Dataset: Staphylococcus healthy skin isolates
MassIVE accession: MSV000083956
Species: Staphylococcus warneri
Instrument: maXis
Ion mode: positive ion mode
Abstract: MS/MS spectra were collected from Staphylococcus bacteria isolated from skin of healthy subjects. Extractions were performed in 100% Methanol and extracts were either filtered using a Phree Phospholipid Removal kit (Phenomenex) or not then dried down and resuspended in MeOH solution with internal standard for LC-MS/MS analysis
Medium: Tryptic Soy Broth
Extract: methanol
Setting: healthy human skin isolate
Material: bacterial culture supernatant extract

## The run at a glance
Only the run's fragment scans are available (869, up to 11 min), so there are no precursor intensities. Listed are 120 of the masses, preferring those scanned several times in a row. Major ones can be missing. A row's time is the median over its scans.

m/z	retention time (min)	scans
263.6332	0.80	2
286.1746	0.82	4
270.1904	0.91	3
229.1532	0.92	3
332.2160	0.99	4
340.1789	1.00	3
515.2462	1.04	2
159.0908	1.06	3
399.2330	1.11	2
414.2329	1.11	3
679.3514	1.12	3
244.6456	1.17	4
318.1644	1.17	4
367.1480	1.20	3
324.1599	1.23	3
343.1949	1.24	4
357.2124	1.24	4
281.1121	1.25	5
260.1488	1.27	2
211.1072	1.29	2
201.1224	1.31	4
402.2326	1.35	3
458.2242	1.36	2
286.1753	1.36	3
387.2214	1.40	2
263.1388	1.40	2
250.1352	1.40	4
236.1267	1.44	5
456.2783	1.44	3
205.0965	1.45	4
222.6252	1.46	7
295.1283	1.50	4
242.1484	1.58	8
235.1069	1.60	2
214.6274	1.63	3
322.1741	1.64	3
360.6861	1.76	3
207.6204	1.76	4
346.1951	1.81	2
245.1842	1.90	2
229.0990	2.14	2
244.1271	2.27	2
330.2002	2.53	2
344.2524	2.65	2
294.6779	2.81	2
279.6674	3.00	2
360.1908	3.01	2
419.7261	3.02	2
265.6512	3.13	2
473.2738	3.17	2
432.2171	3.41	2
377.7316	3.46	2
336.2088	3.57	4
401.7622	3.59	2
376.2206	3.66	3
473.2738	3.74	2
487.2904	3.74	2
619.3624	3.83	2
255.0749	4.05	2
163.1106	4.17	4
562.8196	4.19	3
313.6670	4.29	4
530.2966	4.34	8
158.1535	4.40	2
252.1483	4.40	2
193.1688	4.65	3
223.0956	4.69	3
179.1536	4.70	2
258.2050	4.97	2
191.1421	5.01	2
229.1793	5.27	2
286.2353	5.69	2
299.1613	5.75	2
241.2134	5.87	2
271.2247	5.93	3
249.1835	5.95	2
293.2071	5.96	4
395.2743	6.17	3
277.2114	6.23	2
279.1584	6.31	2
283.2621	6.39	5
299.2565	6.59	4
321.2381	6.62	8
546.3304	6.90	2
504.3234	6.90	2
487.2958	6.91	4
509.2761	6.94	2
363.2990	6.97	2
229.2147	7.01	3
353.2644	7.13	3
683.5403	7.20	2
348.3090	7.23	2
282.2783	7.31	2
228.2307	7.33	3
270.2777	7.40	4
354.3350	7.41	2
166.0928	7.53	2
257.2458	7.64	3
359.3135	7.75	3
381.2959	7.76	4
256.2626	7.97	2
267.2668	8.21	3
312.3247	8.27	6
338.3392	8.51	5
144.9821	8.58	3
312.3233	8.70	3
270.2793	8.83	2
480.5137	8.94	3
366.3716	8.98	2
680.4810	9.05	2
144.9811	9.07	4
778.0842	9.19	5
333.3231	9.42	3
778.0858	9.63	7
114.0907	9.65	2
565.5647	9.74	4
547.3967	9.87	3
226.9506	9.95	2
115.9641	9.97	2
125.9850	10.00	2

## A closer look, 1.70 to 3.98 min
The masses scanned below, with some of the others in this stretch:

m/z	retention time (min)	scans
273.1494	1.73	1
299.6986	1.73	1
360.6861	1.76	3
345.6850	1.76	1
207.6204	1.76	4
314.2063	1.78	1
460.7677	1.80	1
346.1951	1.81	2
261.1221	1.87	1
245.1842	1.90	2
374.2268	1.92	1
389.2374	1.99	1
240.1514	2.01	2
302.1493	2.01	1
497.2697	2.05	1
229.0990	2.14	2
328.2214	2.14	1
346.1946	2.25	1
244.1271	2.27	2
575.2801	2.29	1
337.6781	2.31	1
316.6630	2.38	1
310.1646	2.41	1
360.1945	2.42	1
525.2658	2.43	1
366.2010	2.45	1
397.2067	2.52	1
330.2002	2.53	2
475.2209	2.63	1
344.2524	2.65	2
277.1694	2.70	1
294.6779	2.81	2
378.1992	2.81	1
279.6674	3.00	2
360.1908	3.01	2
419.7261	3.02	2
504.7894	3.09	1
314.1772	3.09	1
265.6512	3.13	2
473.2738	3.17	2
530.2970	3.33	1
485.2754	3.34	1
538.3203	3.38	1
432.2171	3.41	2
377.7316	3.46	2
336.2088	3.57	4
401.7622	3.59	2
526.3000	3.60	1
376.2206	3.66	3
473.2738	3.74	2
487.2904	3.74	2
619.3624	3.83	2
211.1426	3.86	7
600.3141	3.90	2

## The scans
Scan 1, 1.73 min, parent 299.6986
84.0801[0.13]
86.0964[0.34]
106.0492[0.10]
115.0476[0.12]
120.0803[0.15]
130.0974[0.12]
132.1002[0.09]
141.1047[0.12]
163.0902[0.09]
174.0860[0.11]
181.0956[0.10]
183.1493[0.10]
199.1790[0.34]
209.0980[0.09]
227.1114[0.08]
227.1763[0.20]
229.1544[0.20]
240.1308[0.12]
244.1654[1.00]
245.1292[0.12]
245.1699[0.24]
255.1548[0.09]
Small ions: 86.0964 C5H12N+, 84.0801 C5H10N+. Possible markers: 86.0964 (leucine or isoleucine immonium).

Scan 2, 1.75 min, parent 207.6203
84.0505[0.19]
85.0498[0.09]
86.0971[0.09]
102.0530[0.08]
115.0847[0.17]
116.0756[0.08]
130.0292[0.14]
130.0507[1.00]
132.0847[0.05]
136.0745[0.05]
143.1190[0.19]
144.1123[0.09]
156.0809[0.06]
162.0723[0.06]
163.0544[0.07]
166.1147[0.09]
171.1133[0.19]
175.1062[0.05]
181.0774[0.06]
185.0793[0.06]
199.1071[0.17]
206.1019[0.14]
Not annotated.

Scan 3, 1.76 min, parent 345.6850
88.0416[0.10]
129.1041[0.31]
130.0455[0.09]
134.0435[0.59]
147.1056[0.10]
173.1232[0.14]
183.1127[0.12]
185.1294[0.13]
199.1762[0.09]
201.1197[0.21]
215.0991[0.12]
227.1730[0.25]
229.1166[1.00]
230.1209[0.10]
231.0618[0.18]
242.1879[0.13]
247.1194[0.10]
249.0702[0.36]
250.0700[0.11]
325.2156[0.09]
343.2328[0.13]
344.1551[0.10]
Unknown.

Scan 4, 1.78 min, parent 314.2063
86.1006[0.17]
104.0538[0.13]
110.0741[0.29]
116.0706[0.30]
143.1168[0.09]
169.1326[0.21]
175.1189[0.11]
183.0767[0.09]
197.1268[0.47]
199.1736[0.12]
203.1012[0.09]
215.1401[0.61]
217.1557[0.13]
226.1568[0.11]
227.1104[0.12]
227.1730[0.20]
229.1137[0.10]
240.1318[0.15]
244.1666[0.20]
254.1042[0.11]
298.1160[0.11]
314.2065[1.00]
Ion C15H28N3O4+, likely [M+H]+ of C15H27N3O4; structure open. A better scan would help confirm this. (p = 0.91).
Ranked candidates for C15H27N3O4 [M+H]+:
- Pro-Val-Val, CC(C)C(NC(=O)C(NC(=O)C1CCCN1)C(C)C)C(=O)O (47%)
- Val-Pro-Val, CC(C)C(N)C(=O)N1CCCC1C(=O)NC(C(=O)O)C(C)C (4%)
- not listed (49%)
Peak assignments:
- 116.0706 C5H10NO2+ (C10H18N2O2 lost)
- 143.1168 C7H15N2O+ (C8H13NO3 lost)
- 169.1326 C9H17N2O+ (C6H11NO3 lost)
- 183.0767 C8H11N2O3+ (C7H17NO lost)
- 197.1268 C10H17N2O2+ (C5H11NO2 lost)
- 203.1012 C8H15N2O4+ (C7H13N lost)
- 215.1401 C10H19N2O3+ (C5H9NO lost)
- 217.1557 C10H21N2O3+ (C5H7NO lost)
- 226.1568 C11H20N3O2+ (C4H8O2 lost)
- 227.1730 C12H23N2O2+ (C3H5NO2 lost)
- 240.1318 C11H18N3O3+ (C4H10O lost)
- 244.1666 C11H22N3O3+ (C4H6O lost)
- 314.2065 precursor

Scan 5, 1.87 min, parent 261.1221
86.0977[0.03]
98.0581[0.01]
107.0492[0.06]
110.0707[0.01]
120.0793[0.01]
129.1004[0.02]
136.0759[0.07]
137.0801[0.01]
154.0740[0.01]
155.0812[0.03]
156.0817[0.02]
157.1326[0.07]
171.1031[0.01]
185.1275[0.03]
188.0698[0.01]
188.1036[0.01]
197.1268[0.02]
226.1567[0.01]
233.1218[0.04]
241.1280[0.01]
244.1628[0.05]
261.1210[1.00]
[M+H]+ of C14H16N2O3; probably cyclo(tyrosyl-prolyl), O=C1NC(Cc2ccc(O)cc2)C(=O)N2CCCC12 or a near isomer. (p = 0.72). Class: Carboxylic acids and derivatives.
Peak assignments:
- 86.0977 C5H12N+ (C9H5NO3 lost)
- 98.0581 C5H8NO+ (C9H9NO2 lost)
- 107.0492 C7H7O+ (C7H10N2O2 lost)
- 120.0793 C8H10N+ (C6H7NO3 lost)
- 129.1004 C6H13N2O+ (C8H4O2 lost)
- 136.0759 C8H10NO+ (C6H7NO2 lost)
- 155.0812 C7H11N2O2+ (C7H6O lost)
- 156.0817 C11H10N+ (C3H7NO3 lost)
- 188.0698 C11H10NO2+ (C3H7NO lost)
- 261.1210 precursor

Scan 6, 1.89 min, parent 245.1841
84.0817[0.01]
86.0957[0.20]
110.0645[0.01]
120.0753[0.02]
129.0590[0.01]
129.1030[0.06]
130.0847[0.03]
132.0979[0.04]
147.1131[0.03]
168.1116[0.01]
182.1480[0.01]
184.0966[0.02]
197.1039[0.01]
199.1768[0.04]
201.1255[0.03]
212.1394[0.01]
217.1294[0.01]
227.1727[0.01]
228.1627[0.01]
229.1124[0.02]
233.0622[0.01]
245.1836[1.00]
Ion C12H25N2O3+, likely [M+H]+ of C12H24N2O3; structure open. (p = 0.78). Class: Carboxylic acids and derivatives.
Ranked candidates for C12H24N2O3 [M+H]+:
- Leucylleucine, CC(C)CC(N)C(=O)NC(CC(C)C)C(=O)O (10%)
- H-Leu-Ile-OH, CCC(C)C(NC(=O)C(N)CC(C)C)C(=O)O (5%)
- not listed (85%)
Peak assignments:
- 84.0817 C5H10N+ (C7H15NO3 lost)
- 86.0957 C5H12N+ (C7H13NO3 lost)
- 129.1030 C6H13N2O+ (C6H12O2 lost)
- 130.0847 C6H12NO2+ (C6H13NO lost)
- 147.1131 C6H15N2O2+ (C6H10O lost)
- 201.1255 C9H17N2O3+ (C3H8 lost)
- 227.1727 C12H23N2O2+ (H2O lost)
- 245.1836 precursor

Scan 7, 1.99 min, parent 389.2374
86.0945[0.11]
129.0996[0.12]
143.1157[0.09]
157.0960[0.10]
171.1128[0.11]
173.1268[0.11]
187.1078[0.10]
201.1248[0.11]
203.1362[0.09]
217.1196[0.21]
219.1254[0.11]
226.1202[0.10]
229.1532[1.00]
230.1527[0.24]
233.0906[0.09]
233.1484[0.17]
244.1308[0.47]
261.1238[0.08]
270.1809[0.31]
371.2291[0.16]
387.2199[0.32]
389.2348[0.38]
Ion C17H33N4O6+, likely [M+H]+ of C17H32N4O6; structure open. A better scan would help confirm this. (p = 0.92).
Peak assignments:
- 86.0945 C5H12N+
- 157.0960 C7H13N2O2+
- 171.1128 C8H15N2O2+
- 173.1268 C8H17N2O2+
- 187.1078 C8H15N2O3+
- 229.1532 C11H21N2O3+ (C6H12N2O3 lost)
- 230.1527 C15H20NO+
- 233.1484 C10H21N2O4+ (C7H12N2O2 lost)
- 261.1238 C14H17N2O3+
- 270.1809 C13H24N3O3+ (C4H9NO3 lost)
- 371.2291 C17H31N4O5+ (H2O lost)
- 389.2348 precursor

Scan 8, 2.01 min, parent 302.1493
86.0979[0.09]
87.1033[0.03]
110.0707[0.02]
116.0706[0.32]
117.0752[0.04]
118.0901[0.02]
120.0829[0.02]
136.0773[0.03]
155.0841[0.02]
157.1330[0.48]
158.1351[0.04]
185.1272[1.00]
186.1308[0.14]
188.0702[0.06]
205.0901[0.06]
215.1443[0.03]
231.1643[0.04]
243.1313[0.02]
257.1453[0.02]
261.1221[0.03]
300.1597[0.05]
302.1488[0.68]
Candidate ion formulas, none certain: C16H20N3O3+ 0.76. If right, neutral C16H19N3O3, [M+H]+. If C16H20N3O3+: fragments: 188.0702 C11H10NO2+, 116.0706 C5H10NO2+, 86.0979 C5H12N+.

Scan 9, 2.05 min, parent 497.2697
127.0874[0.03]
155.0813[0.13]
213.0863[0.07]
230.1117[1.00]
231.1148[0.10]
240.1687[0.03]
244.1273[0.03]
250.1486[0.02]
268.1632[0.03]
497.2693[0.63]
[M+H]+ of C22H36N6O7; a weak lead is CCC(C)C(NC(=O)C1CCCN1C(=O)CN)C(=O)N1CCCC1C(=O)NC(CC(N)=O)C(=O)O or something close to it. (p = 0.52). Class: Polypeptides.
Peak assignments:
- 155.0813 C7H11N2O2+
- 497.2693 precursor

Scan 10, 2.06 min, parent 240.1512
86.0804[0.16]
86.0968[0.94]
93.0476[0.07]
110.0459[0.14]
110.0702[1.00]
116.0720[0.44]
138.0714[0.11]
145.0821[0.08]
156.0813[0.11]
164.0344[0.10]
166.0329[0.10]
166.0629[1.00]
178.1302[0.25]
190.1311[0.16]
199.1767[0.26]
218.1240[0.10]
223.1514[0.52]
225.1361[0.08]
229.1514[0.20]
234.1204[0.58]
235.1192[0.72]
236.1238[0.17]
Small ions: 86.0968 C5H12N+. Possible markers: 86.0968 (leucine or isoleucine immonium).

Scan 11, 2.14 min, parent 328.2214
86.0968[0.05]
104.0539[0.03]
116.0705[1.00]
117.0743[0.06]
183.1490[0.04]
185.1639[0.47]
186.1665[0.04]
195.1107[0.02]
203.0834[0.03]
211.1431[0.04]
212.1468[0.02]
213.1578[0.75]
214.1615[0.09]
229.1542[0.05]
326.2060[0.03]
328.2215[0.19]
Ion C16H30N3O4+, likely [M+H]+ of C16H29N3O4; structure open. (p = 0.98). Class: Carboxylic acids and derivatives.
Ranked candidates for C16H29N3O4 [M+H]+:
- Val-Leu-Pro, CC(C)CC(NC(=O)C(N)C(C)C)C(=O)N1CCCC1C(=O)O (29%)
- Val-Ile-Pro, CCC(C)C(NC(=O)C(N)C(C)C)C(=O)N1CCCC1C(=O)O (14%)
- Ile-Val-Pro, CCC(C)C(N)C(=O)NC(C(=O)N1CCCC1C(=O)O)C(C)C (6%)
- Leu-Val-Pro, CC(C)CC(N)C(=O)NC(C(=O)N1CCCC1C(=O)O)C(C)C (5%)
- not listed (46%)
Peak assignments:
- 86.0968 C5H12N+
- 116.0705 C5H10NO2+
- 183.1490 C10H19N2O+ (C6H11NO3 lost)
- 185.1639 C10H21N2O+ (C6H9NO3 lost)
- 211.1431 C11H19N2O2+ (C5H11NO2 lost)
- 213.1578 C11H21N2O2+ (C5H9NO2 lost)
- 229.1542 C11H21N2O3+ (C5H9NO lost)
- 328.2215 precursor

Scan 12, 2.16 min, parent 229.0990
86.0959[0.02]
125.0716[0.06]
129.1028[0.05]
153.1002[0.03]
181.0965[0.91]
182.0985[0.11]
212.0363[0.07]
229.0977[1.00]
[M+H]+ of C10H16N2O2S; a weak lead is cyclo(methionylpropyl), CSCCC1NC(=O)C2CCCN2C1=O or something close to it. (p = 0.60). Class: Carboxylic acids and derivatives.
Peak assignments:
- 125.0716 C6H9N2O+ (C4H8OS lost)
- 129.1028 C6H13N2O+ (C4H4OS lost)
- 181.0965 C9H13N2O2+ (CH4S lost)
- 229.0977 precursor

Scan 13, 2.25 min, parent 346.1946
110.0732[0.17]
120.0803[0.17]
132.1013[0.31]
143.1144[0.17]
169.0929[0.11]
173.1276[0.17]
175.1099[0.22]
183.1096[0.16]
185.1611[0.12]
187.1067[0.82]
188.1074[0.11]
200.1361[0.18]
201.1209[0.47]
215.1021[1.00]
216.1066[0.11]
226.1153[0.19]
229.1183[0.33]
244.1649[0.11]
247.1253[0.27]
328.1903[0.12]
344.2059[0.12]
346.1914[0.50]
Ion C15H28N3O6+, likely [M+H]+ of C15H27N3O6; structure open. A better scan would help confirm this. (p = 0.90).
Ranked candidates for C15H27N3O6 [M+H]+:
- Val-Asp-Leu, CC(C)CC(NC(=O)C(CC(=O)O)NC(=O)C(N)C(C)C)C(=O)O (7%)
- Val-Asp-Ile, CCC(C)C(NC(=O)C(CC(=O)O)NC(=O)C(N)C(C)C)C(=O)O (5%)
- Asp-Val-Leu, CC(C)CC(NC(=O)C(NC(=O)C(N)CC(=O)O)C(C)C)C(=O)O (3%)
- not listed (85%)
Peak assignments:
- 120.0803 C8H10N+
- 132.1013 C6H14NO2+
- 173.1276 C8H17N2O2+ (C7H11NO4 lost)
- 187.1067 C8H15N2O3+ (C7H13NO3 lost)
- 201.1209 C9H17N2O3+ (C6H11NO3 lost)
- 215.1021 C9H15N2O4+ (C6H13NO2 lost)
- 229.1183 C10H17N2O4+ (C5H11NO2 lost)
- 244.1649 C11H22N3O3+ (C4H6O3 lost)

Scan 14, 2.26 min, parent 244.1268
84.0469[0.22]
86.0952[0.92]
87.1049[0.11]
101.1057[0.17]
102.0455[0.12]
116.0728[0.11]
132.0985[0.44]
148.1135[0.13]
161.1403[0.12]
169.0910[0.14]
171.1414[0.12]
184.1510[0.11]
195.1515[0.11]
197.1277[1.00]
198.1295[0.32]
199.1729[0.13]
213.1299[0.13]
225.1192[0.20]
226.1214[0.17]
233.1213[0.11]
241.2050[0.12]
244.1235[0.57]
Tentative composition C10H18N3O4+. A better scan would help confirm this.

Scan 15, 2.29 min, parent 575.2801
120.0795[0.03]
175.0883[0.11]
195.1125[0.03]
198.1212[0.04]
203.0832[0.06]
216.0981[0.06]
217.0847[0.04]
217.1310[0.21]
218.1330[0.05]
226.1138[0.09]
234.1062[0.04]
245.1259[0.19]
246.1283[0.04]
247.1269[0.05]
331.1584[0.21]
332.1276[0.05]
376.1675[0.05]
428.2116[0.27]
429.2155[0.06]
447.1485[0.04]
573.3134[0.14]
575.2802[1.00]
[M+H]+ of C27H38N6O8; a weak lead is NC(=O)CCC(NC(=O)C1CCCN1C(=O)C1CCCN1C(=O)C(N)Cc1ccccc1)C(=O)NC(CO)C(=O)O or something close to it. (p = 0.51). Class: Polypeptides.
Ranked candidates for C27H38N6O8 [M+H]+:
- NC(=O)CCC(NC(=O)C1CCCN1C(=O)C1CCCN1C(=O)C(N)Cc1ccccc1)C(=O)NC(CO)C(=O)O (35%)
- CC(NC(=O)CNC(=O)C1CCCN1C(=O)C1CCCN1C(=O)C(N)Cc1ccccc1)C(=O)NC(CO)C(=O)O (in silico) (5%)
- not listed (60%)
Peak assignments:
- 120.0795 C8H10N+
- 175.0883 C10H11N2O+
- 195.1125 C10H15N2O2+
- 216.0981 C8H14N3O4+
- 226.1138 C5H16N5O5+
- 234.1062 C8H16N3O5+
- 247.1269 C10H19N2O5+
- 447.1485 C20H23N4O8+ (C7H16N2 lost)
- 575.2802 precursor

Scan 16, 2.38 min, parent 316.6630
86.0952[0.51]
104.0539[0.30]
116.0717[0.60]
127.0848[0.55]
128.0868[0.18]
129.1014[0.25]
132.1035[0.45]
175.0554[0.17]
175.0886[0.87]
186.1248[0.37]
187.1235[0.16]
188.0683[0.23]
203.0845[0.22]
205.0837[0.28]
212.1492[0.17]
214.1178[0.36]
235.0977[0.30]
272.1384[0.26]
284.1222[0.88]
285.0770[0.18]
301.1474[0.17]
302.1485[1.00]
Small ions: 116.0717 C5H10NO2+, 86.0952 C5H12N+. Possible markers: 86.0952 (leucine or isoleucine immonium).

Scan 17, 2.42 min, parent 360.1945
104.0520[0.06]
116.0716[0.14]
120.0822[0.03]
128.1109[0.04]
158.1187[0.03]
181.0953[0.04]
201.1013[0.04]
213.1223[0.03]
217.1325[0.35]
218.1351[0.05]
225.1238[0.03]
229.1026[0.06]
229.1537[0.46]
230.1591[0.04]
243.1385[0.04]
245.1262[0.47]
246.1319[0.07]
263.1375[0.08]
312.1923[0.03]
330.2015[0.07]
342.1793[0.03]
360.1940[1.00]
[M+H]+ of C19H25N3O4; a weak lead is Pro-Phe-Pro, O=C(NC(Cc1ccccc1)C(=O)N1CCCC1C(=O)O)C1CCCN1 or something close to it. (p = 0.63). Class: Polypeptides. A better scan would help confirm this.
Peak assignments:
- 116.0716 C5H10NO2+
- 120.0822 C8H10N+
- 158.1187 C8H16NO2+
- 181.0953 C9H13N2O2+ (C10H13NO2 lost)
- 201.1013 C12H13N2O+ (C7H13NO3 lost)
- 213.1223 C10H17N2O3+ (C9H9NO lost)
- 217.1325 C13H17N2O+ (C6H9NO3 lost)
- 225.1238 C11H17N2O3+ (C8H9NO lost)
- 229.1026 C18H13+
- 229.1537 C11H21N2O3+ (C8H5NO lost)
- 243.1385 C16H19O2+ (C3H7N3O2 lost)
- 245.1262 C14H17N2O2+ (C5H9NO2 lost)
- 263.1375 C14H19N2O3+ (C5H7NO lost)
- 342.1793 C19H24N3O3+ (H2O lost)
- 360.1940 precursor

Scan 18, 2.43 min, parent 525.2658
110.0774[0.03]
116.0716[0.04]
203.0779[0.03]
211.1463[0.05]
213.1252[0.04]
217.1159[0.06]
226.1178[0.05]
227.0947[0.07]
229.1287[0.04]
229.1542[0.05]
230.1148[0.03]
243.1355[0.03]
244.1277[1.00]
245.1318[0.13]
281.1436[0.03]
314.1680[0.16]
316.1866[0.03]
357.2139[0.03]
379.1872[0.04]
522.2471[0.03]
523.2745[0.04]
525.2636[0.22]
Ion C23H37N6O8+, likely [M+H]+ of C23H36N6O8; structure open. (p = 0.82). Class: Polypeptides. A better scan would help confirm this.
Peak assignments:
- 116.0716 C5H10NO2+
- 226.1178 C10H16N3O3+
- 227.0947 C12H11N4O+
- 229.1287 C9H17N4O3+
- 229.1542 C11H21N2O3+
- 525.2636 precursor

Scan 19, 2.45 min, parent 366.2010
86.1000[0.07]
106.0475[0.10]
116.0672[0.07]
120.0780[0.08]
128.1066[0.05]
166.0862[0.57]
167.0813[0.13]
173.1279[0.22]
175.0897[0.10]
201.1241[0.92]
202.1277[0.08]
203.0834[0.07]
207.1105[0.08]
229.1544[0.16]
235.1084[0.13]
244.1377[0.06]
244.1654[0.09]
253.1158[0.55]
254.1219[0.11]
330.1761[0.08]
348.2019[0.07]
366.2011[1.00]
Tentative composition C18H28N3O5+. (p = 0.54).
Ranked candidates for C18H27N3O5 [M+H]+:
- Leu-Ser-Phe, CC(C)CC(N)C(=O)NC(CO)C(=O)NC(Cc1ccccc1)C(=O)O (19%)
- Ser-Leu-Phe, CC(C)CC(NC(=O)C(N)CO)C(=O)NC(Cc1ccccc1)C(=O)O (10%)
- Ser-Ile-Phe, CCC(C)C(NC(=O)C(N)CO)C(=O)NC(Cc1ccccc1)C(=O)O (7%)
- Ile-Ser-Phe, CCC(C)C(N)C(=O)NC(CO)C(=O)NC(Cc1ccccc1)C(=O)O (5%)
- CC(C)CC(NC(=O)C(O)CN)C(=O)NC(Cc1ccccc1)C(=O)O (4%)
- not listed (55%)
Peak assignments:
- 128.1066 C7H14NO+
- 166.0862 C9H12NO2+
- 167.0813 C8H11N2O2+ (C10H17NO3 lost)
- 173.1279 C8H17N2O2+ (C10H11NO3 lost)
- 201.1241 C9H17N2O3+ (C9H11NO2 lost)
- 229.1544 C11H21N2O3+ (C7H7NO2 lost)
- 235.1084 C12H15N2O3+ (C6H13NO2 lost)
- 244.1654 C11H22N3O3+ (C7H6O2 lost)
- 253.1158 C12H17N2O4+ (C6H11NO lost)
- 366.2011 precursor

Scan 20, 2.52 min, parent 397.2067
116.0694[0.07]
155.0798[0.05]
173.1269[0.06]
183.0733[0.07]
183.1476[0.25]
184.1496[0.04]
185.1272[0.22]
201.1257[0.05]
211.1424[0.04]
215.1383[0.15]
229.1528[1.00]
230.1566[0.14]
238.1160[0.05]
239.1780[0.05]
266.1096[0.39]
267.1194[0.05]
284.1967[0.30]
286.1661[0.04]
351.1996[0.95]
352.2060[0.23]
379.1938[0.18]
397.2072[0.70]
Ion C18H29N4O6+, likely [M+H]+ of C18H28N4O6; structure open. (p = 0.86).
Ranked candidates for C18H28N4O6 [M+H]+:
- CCC(C)C(NC(=O)C1CCCN1C(=O)CNC(=O)C1CCC(=O)N1)C(=O)O (in silico) (6%)
- CC(C)CC(NC(=O)C1CCCN1C(=O)CNC(=O)C1CCC(=O)N1)C(=O)O (in silico) (4%)
- not listed (90%)
Peak assignments:
- 116.0694 C5H10NO2+
- 155.0798 C7H11N2O2+
- 173.1269 C8H17N2O2+
- 183.1476 C10H19N2O+
- 185.1272 C9H17N2O2+
- 211.1424 C11H19N2O2+ (C7H10N2O4 lost)
- 215.1383 C10H19N2O3+ (C8H10N2O3 lost)
- 229.1528 C11H21N2O3+ (C7H8N2O3 lost)
- 267.1194 C14H19O5+ (C4H10N4O lost)
- 284.1967 C14H26N3O3+ (C4H3NO3 lost)
- 351.1996 C17H27N4O4+ (CH2O2 lost)
- 379.1938 C18H27N4O5+ (H2O lost)
- 397.2072 precursor

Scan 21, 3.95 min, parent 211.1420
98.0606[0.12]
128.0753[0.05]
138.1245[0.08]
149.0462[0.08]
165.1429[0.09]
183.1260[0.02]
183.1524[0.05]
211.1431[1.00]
Ion formula C11H19N2O2+; adduct and structure open. A better scan would help confirm this.

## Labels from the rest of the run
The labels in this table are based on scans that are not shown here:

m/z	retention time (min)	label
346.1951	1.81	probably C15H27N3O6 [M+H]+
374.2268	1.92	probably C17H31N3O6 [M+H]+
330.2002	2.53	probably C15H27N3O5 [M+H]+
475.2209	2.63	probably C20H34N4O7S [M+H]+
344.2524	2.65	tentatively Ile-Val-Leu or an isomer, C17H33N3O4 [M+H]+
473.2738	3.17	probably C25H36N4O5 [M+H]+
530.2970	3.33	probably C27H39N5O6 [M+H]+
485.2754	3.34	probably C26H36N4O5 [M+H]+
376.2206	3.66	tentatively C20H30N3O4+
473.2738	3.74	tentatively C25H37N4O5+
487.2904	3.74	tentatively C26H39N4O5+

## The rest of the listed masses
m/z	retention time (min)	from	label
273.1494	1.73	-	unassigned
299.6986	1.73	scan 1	unassigned
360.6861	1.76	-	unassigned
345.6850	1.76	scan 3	unassigned
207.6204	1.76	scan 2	unassigned
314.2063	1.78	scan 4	probably C15H27N3O4 [M+H]+
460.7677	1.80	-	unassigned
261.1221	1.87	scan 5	likely cyclo(tyrosyl-prolyl) or an isomer, C14H16N2O3 [M+H]+
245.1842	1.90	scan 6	probably C12H24N2O3 [M+H]+
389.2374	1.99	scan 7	probably C17H32N4O6 [M+H]+
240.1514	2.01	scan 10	unassigned
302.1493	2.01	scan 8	unassigned
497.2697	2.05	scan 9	tentatively CCC(C)C(NC(=O)C1CCCN1C(=O)CN)C(=O)N1CCCC1C(=O)NC(CC(N)=O)C(=O)O or an isomer, C22H36N6O7 [M+H]+
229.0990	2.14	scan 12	tentatively cyclo(methionylpropyl) or an isomer, C10H16N2O2S [M+H]+
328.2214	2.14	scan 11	probably C16H29N3O4 [M+H]+
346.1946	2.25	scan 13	probably C15H27N3O6 [M+H]+
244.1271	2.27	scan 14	tentatively C10H18N3O4+
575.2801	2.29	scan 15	tentatively NC(=O)CCC(NC(=O)C1CCCN1C(=O)C1CCCN1C(=O)C(N)Cc1ccccc1)C(=O)NC(CO)C(=O)O or an isomer, C27H38N6O8 [M+H]+
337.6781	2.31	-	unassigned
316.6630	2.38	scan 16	unassigned
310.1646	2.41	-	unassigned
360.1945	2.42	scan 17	tentatively Pro-Phe-Pro or an isomer, C19H25N3O4 [M+H]+
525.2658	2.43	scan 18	probably C23H36N6O8 [M+H]+
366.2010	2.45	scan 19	tentatively C18H28N3O5+
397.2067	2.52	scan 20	probably C18H28N4O6 [M+H]+
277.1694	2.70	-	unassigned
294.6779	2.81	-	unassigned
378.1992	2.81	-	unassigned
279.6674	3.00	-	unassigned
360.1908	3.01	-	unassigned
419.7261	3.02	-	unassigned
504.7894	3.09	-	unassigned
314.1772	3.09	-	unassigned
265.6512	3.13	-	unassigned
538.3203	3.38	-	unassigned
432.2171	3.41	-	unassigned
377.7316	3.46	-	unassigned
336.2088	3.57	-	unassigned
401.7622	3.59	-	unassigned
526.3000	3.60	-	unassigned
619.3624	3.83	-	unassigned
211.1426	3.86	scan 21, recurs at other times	probably C11H19N2O2+ (perhaps background, or a peak's tail)
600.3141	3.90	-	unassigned